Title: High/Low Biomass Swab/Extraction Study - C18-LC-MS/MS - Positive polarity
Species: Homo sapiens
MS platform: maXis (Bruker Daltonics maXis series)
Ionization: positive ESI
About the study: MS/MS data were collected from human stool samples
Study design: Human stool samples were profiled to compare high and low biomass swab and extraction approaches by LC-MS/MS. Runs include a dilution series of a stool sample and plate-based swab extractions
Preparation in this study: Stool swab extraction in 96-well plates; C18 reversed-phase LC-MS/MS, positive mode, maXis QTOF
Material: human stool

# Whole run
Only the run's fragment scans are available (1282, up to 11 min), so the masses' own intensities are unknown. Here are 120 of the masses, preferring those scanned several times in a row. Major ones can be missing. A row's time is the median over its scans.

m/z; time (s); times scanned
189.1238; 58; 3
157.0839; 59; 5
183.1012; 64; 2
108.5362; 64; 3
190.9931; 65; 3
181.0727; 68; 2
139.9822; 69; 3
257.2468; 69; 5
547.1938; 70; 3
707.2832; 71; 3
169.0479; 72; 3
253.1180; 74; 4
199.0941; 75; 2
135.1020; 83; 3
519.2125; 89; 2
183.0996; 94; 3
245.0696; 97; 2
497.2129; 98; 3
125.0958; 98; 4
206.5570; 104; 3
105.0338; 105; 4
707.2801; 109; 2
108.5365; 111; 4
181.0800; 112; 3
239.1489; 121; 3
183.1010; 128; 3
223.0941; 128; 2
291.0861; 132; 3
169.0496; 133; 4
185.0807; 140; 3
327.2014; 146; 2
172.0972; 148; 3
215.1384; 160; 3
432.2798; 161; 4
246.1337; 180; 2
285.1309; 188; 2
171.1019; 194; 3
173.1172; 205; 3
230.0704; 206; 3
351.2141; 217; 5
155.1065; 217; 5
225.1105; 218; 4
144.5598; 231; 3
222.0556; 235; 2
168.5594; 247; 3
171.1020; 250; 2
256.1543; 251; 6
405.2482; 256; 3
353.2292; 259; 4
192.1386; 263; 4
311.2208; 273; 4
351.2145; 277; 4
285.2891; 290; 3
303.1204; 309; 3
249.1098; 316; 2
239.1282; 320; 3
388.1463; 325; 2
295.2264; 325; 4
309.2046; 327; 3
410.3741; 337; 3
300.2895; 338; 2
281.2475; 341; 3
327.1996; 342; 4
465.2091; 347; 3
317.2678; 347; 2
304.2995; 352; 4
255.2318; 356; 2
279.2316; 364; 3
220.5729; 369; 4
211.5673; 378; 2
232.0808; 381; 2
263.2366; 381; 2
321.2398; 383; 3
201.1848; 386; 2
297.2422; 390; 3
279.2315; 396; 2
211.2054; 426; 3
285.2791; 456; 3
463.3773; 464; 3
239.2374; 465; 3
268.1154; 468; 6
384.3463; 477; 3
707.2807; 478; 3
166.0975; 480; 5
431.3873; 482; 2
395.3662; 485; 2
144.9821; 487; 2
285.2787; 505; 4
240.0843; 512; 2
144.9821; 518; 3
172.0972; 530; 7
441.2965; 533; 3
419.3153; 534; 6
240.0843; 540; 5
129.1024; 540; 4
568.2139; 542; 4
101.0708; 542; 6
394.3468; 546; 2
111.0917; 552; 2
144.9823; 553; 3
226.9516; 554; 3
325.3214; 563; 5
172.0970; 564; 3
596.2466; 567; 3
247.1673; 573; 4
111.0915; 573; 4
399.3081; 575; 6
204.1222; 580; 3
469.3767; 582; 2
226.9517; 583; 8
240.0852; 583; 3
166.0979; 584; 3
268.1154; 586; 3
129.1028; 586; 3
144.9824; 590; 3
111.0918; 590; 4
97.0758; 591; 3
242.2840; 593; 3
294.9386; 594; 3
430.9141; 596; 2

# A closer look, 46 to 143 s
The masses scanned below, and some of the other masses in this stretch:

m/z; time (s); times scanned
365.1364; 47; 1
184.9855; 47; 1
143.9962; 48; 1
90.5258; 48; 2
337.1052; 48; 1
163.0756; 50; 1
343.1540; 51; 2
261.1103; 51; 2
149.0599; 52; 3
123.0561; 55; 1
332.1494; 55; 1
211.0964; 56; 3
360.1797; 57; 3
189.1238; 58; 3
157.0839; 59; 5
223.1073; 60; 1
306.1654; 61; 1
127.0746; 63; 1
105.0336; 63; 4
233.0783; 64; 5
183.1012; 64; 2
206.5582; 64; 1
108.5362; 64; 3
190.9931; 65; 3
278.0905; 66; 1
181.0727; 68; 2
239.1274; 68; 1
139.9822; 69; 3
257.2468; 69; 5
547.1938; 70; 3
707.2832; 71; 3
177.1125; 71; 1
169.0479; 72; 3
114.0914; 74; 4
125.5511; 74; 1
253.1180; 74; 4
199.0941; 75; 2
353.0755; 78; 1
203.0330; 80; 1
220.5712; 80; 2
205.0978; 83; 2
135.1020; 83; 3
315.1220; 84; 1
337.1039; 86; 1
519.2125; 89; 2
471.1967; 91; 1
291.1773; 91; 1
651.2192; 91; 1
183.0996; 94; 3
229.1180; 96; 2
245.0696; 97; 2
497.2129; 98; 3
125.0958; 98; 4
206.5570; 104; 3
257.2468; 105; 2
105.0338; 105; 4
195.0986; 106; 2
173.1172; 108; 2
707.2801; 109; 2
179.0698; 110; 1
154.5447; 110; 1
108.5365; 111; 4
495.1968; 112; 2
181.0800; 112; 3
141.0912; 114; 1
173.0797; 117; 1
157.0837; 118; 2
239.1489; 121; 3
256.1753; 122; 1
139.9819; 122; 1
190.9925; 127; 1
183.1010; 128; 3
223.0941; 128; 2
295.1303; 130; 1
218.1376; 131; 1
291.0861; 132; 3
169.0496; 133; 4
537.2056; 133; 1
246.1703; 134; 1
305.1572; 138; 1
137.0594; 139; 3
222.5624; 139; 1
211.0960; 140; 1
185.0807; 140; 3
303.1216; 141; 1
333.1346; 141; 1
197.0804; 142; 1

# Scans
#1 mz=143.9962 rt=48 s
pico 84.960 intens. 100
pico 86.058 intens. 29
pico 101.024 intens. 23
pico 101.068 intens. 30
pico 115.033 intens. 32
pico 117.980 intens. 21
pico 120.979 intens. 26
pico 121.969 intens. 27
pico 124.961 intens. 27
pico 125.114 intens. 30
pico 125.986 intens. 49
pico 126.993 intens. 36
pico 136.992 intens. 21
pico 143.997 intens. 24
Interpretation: Precursor loses H2O to 125.986.

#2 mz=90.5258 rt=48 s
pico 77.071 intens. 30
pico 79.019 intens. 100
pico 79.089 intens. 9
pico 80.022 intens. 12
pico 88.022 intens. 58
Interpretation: Unknown.

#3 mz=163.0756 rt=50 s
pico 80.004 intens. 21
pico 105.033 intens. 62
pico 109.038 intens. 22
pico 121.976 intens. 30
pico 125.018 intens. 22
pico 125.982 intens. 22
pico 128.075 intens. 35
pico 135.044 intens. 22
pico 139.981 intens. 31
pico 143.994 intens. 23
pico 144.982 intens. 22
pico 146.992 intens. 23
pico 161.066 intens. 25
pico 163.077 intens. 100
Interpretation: Best ion formula, uncertain: C10H11O2+. Possibly formed in the source. Some main peaks are unassigned, so the spectrum may be mixed.

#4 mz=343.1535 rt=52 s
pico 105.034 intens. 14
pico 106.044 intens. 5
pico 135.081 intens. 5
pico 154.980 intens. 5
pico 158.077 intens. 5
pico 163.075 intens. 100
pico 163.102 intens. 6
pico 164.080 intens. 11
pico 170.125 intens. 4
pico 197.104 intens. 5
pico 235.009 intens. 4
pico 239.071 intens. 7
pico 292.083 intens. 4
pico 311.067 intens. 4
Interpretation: [M+H]+ of C20H22O5; best candidate, uncertain: Di(propylene glycol) dibenzoate, CC(COCC(C)OC(=O)c1ccccc1)OC(=O)c1ccccc1.
Peak formulas, by exact mass:
105.034 = C7H5O+
135.081 = C9H11O+
163.075 = C10H11O2+
239.071 = C15H11O3+
Ranked candidates for C20H22O5 [M+H]+:
Di(propylene glycol) dibenzoate, CC(COCC(C)OC(=O)c1ccccc1)OC(=O)c1ccccc1 0.54
2-(2-benzoyloxypropoxy)propyl benzoate, CC(COC(=O)c1ccccc1)OCC(C)OC(=O)c1ccccc1 0.06
none of these 0.40

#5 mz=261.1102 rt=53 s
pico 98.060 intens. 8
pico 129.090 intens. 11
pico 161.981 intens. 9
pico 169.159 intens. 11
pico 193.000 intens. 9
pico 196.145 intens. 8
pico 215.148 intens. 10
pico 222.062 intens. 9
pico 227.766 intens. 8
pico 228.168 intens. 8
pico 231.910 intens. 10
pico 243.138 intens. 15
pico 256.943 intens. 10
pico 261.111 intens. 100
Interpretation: Best ion formula, uncertain: C13H18NaO4+. This ion alone may not settle the call.

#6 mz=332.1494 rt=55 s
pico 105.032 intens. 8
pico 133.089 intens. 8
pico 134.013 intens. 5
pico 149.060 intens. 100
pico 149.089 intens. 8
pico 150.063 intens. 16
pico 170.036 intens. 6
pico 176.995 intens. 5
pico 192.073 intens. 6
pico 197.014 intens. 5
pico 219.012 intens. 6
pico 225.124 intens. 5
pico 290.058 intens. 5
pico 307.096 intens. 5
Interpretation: Best ion formula, uncertain: C18H22NO5+.
Peak formulas, by exact mass:
105.032 = C7H5O+
149.060 = C9H9O2+

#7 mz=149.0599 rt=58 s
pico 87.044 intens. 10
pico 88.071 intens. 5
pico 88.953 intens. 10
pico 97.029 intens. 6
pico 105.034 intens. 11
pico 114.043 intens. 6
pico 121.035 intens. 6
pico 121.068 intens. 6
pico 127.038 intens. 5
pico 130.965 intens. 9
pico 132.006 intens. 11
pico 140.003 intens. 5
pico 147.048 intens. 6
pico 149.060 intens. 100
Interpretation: Best ion formula, uncertain: C9H9O2+.

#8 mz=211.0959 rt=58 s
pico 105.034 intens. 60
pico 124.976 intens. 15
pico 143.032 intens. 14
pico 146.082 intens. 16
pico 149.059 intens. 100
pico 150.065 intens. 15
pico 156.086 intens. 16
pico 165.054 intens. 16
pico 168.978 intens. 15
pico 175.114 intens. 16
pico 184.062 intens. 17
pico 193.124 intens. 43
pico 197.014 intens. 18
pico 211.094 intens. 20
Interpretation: The ion is C11H15O4+. A better scan would help confirm this. Some main peaks are unassigned, so the spectrum may be mixed.

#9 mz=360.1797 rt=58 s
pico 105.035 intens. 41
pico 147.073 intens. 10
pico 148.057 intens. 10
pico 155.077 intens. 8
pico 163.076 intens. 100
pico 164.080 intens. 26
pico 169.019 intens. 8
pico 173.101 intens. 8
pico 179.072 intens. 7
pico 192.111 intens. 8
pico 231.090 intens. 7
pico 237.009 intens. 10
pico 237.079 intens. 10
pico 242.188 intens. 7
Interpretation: Best ion formula, uncertain: C20H26NO5+. A better scan would help confirm this.
Peak formulas, by exact mass:
105.035 = C7H5O+
163.076 = C10H11O2+
179.072 = C10H11O3+

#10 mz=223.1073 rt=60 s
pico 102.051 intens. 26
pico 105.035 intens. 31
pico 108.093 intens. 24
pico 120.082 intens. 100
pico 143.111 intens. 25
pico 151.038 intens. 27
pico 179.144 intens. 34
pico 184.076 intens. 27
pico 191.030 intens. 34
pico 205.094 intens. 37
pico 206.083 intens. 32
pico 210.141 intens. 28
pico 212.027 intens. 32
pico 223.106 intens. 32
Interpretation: Best ion formula, uncertain: C11H15N2O3+. A better scan would help confirm this. Some main peaks are unassigned, so the spectrum may be mixed.

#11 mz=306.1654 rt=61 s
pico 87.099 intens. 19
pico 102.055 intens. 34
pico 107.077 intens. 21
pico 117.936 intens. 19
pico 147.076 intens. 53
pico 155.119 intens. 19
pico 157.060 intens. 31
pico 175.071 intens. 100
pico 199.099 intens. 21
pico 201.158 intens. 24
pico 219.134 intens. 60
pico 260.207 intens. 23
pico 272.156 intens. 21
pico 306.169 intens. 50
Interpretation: Ranked ion formulas (unconfirmed): C12H24N3O6+ 0.13. Fragments with one fitting formula: 102.055 C4H8NO2+.

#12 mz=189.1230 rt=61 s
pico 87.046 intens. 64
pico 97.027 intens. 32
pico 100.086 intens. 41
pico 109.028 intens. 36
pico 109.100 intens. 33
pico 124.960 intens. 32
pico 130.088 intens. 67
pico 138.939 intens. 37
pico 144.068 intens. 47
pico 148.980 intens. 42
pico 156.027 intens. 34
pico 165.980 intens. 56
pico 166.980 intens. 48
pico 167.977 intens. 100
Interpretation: Best ion formula, uncertain: C8H17N2O3+. A better scan would help confirm this. Some main peaks are unassigned, so the spectrum may be mixed.

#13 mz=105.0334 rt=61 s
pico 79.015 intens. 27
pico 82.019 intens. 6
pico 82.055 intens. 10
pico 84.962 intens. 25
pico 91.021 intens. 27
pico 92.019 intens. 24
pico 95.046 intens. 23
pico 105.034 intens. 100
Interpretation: Best ion formula, uncertain: C7H5O+. A better scan would help confirm this.

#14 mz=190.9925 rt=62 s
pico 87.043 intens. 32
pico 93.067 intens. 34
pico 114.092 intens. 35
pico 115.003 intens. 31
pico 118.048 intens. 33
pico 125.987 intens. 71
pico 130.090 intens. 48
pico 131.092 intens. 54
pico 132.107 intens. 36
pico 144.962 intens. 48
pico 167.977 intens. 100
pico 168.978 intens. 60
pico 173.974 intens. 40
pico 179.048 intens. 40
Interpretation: No confident match or formula.

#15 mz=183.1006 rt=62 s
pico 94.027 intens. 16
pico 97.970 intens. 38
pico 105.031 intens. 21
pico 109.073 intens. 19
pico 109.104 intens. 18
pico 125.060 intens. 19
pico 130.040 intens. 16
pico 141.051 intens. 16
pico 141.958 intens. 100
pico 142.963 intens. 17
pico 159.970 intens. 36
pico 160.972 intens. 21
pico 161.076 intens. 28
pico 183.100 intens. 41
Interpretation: Best ion formula, uncertain: C10H15O3+. This spectrum alone may not be enough to confirm it. Some main peaks are unassigned, so the spectrum may be mixed.

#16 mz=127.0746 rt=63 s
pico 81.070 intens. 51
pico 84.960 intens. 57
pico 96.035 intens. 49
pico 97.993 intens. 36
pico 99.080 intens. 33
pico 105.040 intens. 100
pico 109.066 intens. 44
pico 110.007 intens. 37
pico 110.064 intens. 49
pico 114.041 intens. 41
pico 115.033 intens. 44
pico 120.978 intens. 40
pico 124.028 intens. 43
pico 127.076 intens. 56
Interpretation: Best ion formula, uncertain: C7H11O2+. A better scan would help confirm this. Some main peaks are unassigned, so the spectrum may be mixed.

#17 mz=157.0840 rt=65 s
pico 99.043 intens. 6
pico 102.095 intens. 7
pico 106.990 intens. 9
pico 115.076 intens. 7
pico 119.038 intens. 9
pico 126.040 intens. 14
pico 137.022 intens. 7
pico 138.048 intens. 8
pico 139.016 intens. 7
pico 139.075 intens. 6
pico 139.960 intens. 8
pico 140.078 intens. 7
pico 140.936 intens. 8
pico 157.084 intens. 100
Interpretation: Best ion formula, uncertain: C6H14NaO3+. This ion alone may not settle the call.

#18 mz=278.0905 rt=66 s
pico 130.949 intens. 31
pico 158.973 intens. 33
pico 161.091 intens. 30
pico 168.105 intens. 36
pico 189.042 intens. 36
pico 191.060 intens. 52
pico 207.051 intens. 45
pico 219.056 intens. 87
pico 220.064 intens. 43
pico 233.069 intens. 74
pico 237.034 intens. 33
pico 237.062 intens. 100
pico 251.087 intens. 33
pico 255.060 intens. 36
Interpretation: Precursor loses CH3NO to 233.069. Fragments with one fitting formula: 161.091 C6H13N2O3+.

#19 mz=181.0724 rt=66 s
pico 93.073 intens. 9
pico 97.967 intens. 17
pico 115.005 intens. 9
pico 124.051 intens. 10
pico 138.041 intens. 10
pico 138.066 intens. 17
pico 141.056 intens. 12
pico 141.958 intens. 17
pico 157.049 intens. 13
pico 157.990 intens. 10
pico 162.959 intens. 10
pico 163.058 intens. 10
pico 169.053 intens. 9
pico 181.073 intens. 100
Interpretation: Precursor loses HNCO to 138.066.

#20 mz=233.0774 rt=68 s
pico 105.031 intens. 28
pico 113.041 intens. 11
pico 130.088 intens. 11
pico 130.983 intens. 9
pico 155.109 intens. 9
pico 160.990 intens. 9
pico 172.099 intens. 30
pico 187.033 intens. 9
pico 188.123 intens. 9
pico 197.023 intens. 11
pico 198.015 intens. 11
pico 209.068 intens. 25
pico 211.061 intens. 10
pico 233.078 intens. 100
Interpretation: Best ion formula, uncertain: C11H14NaO4+. This ion alone may not settle the call.

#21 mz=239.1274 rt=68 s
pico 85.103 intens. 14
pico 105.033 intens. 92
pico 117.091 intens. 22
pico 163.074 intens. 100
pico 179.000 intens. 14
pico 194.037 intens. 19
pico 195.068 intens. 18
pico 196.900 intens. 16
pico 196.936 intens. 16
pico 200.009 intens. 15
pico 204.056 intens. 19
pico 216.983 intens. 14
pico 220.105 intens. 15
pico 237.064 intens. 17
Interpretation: Best ion formula, uncertain: C13H19O4+. Some main peaks are unassigned, so the spectrum may be mixed.

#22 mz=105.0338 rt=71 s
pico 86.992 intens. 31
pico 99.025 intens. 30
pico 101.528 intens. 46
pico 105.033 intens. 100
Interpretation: Best ion formula, uncertain: C7H5O+. A better scan would help confirm this. Some main peaks are unassigned, so the spectrum may be mixed.

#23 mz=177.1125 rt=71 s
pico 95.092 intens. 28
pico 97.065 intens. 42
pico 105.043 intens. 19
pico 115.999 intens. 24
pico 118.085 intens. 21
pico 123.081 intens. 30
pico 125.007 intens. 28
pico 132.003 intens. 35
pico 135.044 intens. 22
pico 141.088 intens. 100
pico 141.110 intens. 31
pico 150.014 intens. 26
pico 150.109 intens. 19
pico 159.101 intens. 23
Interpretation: Best ion formula, uncertain: C8H17O4+. Some main peaks are unassigned, so the spectrum may be mixed.

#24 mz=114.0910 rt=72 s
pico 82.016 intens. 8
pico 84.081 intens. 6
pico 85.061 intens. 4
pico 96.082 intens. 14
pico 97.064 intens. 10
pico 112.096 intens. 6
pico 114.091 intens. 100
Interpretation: Ion C6H12NO+, likely [M+H]+ of C6H11NO; structure open.
Peak formulas, by exact mass:
84.081 = C5H10N+ (CH2O lost)
96.082 = C6H10N+ (H2O lost)
97.064 = C6H9O+ (NH3 lost)
114.091 = precursor

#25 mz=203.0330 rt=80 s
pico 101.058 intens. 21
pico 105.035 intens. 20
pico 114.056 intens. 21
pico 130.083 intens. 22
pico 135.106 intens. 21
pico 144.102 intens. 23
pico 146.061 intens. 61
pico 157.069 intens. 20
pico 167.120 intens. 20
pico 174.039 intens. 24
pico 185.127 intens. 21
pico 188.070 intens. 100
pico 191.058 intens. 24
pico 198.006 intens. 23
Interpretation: Fragments with one fitting formula: 114.056 C5H8NO2+.

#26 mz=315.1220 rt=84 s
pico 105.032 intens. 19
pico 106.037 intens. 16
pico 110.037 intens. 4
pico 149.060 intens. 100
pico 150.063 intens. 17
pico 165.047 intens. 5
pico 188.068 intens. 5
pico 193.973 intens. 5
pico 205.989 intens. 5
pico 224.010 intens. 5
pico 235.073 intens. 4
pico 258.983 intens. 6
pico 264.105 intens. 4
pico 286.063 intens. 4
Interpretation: [M+H]+ of C18H18O5; a weak lead is Diethylene glycol dibenzoate, O=C(OCCOCCOC(=O)c1ccccc1)c1ccccc1 or something close to it.
Peak formulas, by exact mass:
105.032 = C7H5O+
149.060 = C9H9O2+
Ranked candidates for C18H18O5 [M+H]+:
Diethylene glycol dibenzoate, O=C(OCCOCCOC(=O)c1ccccc1)c1ccccc1 0.46
none of these 0.54

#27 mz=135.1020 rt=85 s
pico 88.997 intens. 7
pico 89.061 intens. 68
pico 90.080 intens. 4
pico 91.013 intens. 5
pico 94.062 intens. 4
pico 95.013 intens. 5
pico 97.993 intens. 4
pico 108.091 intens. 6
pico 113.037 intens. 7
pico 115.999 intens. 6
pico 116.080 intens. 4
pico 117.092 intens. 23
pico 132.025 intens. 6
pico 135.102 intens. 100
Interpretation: [M+H]+ of C6H14O3, probably 2-(2-Ethoxyethoxy)ethanol, CCOCCOCCO. Likely class: Organooxygen compounds. A better scan would help confirm this.
Peak formulas, by exact mass:
89.061 = C4H9O2+ (C2H6O lost)
117.092 = C6H13O2+ (H2O lost)
135.102 = precursor
Ranked candidates for C6H14O3 [M+H]+:
2-(2-Ethoxyethoxy)ethanol, CCOCCOCCO 0.75
none of these 0.25

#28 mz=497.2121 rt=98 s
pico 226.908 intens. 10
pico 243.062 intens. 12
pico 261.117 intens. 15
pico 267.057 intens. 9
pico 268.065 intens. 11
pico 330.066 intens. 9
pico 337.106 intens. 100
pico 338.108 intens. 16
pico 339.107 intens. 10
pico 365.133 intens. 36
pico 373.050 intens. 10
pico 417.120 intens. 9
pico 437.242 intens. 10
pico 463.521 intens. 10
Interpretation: Ranked ion formulas (unconfirmed): C27H33N2O5S+ 0.08.

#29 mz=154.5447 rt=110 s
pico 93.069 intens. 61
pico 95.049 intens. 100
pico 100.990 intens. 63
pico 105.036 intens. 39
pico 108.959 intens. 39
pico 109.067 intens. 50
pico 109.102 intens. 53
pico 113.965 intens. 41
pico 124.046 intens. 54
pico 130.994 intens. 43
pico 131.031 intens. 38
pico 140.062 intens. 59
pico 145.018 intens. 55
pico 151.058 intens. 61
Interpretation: Unassigned.

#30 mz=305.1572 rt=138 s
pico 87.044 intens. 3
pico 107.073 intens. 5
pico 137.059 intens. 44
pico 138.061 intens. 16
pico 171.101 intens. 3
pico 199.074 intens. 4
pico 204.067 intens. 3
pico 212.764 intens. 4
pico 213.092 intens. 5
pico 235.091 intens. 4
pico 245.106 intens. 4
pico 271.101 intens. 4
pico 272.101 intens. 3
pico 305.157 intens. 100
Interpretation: [M+Na]+ of C12H26O7; a weak lead is Hexaethylene glycol, OCCOCCOCCOCCOCCOCCO or something close to it. This ion alone may not settle the call.
Peak formulas, by exact mass:
87.044 = C4H7O2+
171.101 = C9H15O3+
305.157 = precursor

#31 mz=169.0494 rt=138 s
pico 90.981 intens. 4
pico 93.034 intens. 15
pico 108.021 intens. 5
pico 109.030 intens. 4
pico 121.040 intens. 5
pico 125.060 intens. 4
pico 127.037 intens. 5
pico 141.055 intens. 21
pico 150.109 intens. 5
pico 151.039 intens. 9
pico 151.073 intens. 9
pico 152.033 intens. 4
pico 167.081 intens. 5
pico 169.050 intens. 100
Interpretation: Best ion formula, uncertain: C8H9O4+.

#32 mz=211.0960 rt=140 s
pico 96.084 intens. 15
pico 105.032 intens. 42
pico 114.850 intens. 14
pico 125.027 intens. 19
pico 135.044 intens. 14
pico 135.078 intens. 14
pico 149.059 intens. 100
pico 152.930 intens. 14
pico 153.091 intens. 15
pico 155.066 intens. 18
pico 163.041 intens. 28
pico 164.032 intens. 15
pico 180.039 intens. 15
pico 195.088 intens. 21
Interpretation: The ion is C11H15O4+. A better scan would help confirm this. Some main peaks are unassigned, so the spectrum may be mixed.

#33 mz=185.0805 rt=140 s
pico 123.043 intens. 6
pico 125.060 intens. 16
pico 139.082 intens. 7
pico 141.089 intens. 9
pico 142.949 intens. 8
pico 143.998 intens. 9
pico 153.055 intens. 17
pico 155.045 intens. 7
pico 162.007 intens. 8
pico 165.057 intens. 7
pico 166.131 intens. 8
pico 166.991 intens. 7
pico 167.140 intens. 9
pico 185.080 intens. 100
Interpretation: Best ion formula, uncertain: C9H13O4+.

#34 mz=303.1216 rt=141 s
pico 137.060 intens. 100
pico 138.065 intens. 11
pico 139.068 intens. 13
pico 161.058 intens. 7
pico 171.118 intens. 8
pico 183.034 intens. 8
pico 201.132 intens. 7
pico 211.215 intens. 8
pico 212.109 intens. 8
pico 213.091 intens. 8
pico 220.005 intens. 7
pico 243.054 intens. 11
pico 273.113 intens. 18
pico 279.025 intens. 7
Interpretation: Best ion formula, uncertain: C17H19O5+.
Peak formulas, by exact mass:
137.060 = C8H9O2+
161.058 = C10H9O2+
171.118 = C13H15+
213.091 = C14H13O2+ (C3H6O3 lost)
273.113 = C16H17O4+ (CH2O lost)

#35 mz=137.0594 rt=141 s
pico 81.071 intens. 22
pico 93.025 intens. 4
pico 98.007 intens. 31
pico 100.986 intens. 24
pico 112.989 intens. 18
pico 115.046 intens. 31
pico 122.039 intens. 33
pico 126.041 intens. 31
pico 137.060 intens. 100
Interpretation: Best ion formula, uncertain: C8H9O2+. A better scan would help confirm this.

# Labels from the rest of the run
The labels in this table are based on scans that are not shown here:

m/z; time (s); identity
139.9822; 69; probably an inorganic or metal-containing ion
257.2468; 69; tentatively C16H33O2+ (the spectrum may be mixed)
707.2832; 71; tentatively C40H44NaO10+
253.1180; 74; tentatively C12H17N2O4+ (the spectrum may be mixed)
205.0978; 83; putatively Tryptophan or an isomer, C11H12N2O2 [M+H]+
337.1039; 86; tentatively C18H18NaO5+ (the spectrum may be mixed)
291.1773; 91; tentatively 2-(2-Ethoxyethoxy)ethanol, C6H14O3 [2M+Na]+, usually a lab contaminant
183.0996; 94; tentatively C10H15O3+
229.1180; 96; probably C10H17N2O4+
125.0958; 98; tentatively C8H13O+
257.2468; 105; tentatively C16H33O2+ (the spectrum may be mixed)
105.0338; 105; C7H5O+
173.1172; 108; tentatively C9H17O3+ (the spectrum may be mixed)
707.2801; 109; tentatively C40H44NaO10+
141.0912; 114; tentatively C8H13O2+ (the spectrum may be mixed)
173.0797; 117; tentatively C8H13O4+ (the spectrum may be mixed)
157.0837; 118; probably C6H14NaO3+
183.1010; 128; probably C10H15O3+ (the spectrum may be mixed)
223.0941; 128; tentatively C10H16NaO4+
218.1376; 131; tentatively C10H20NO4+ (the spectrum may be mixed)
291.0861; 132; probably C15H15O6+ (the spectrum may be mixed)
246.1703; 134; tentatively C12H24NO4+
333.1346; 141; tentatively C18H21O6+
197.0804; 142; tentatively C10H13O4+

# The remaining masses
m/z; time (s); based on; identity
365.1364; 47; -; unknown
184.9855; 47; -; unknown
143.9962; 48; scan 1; unknown
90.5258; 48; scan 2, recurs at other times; unknown (perhaps background, or a peak's tail)
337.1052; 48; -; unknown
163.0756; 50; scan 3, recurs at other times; tentatively C10H11O2+ (the spectrum may be mixed) (perhaps background, or a peak's tail)
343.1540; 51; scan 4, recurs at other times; tentatively Di(propylene glycol) dibenzoate, C20H22O5 [M+H]+, usually a lab contaminant (perhaps background, or a peak's tail)
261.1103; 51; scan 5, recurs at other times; tentatively C13H18NaO4+ (perhaps background, or a peak's tail)
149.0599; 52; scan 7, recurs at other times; tentatively C9H9O2+ (perhaps background, or a peak's tail)
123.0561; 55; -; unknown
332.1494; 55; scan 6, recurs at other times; tentatively C18H22NO5+ (perhaps background, or a peak's tail)
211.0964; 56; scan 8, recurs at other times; probably C11H15O4+ (the spectrum may be mixed) (perhaps background, or a peak's tail)
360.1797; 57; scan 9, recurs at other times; tentatively C20H26NO5+ (perhaps background, or a peak's tail)
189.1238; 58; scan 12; tentatively C8H17N2O3+ (the spectrum may be mixed)
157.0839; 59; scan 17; tentatively C6H14NaO3+
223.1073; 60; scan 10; tentatively C11H15N2O3+ (the spectrum may be mixed)
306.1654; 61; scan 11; unknown
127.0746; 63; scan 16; tentatively C7H11O2+ (the spectrum may be mixed)
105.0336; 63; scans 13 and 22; tentatively C7H5O+
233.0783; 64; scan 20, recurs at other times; tentatively C11H14NaO4+ (perhaps background, or a peak's tail)
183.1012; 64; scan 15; tentatively C10H15O3+ (the spectrum may be mixed)
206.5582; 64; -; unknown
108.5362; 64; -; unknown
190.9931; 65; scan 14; unknown
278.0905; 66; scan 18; unknown
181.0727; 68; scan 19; unknown
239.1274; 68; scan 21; tentatively C13H19O4+ (the spectrum may be mixed)
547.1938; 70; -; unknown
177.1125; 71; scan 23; tentatively C8H17O4+ (the spectrum may be mixed)
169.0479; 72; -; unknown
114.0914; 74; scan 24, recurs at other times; probably C6H11NO [M+H]+ (perhaps background, or a peak's tail)
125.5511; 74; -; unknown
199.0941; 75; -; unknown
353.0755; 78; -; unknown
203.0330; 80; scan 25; unknown
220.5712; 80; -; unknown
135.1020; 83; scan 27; likely 2-(2-Ethoxyethoxy)ethanol, C6H14O3 [M+H]+, usually a lab contaminant
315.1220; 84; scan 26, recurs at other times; tentatively Diethylene glycol dibenzoate or an isomer, C18H18O5 [M+H]+, usually a lab contaminant (perhaps background, or a peak's tail)
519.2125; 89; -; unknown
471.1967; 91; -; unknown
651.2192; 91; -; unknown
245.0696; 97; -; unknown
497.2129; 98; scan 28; unknown
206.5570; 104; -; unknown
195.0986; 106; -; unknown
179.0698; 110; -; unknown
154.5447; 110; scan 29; unknown
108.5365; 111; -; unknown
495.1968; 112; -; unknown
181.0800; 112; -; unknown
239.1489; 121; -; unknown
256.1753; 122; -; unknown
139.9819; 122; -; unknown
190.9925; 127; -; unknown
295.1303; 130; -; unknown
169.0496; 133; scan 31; tentatively C8H9O4+
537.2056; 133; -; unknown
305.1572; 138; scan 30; tentatively Hexaethylene glycol or an isomer, C12H26O7 [M+Na]+, usually a lab contaminant
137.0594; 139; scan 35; tentatively C8H9O2+
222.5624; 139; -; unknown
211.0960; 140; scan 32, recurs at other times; probably C11H15O4+ (the spectrum may be mixed) (perhaps background, or a peak's tail)
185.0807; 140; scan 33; tentatively C9H13O4+
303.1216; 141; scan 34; tentatively C17H19O5+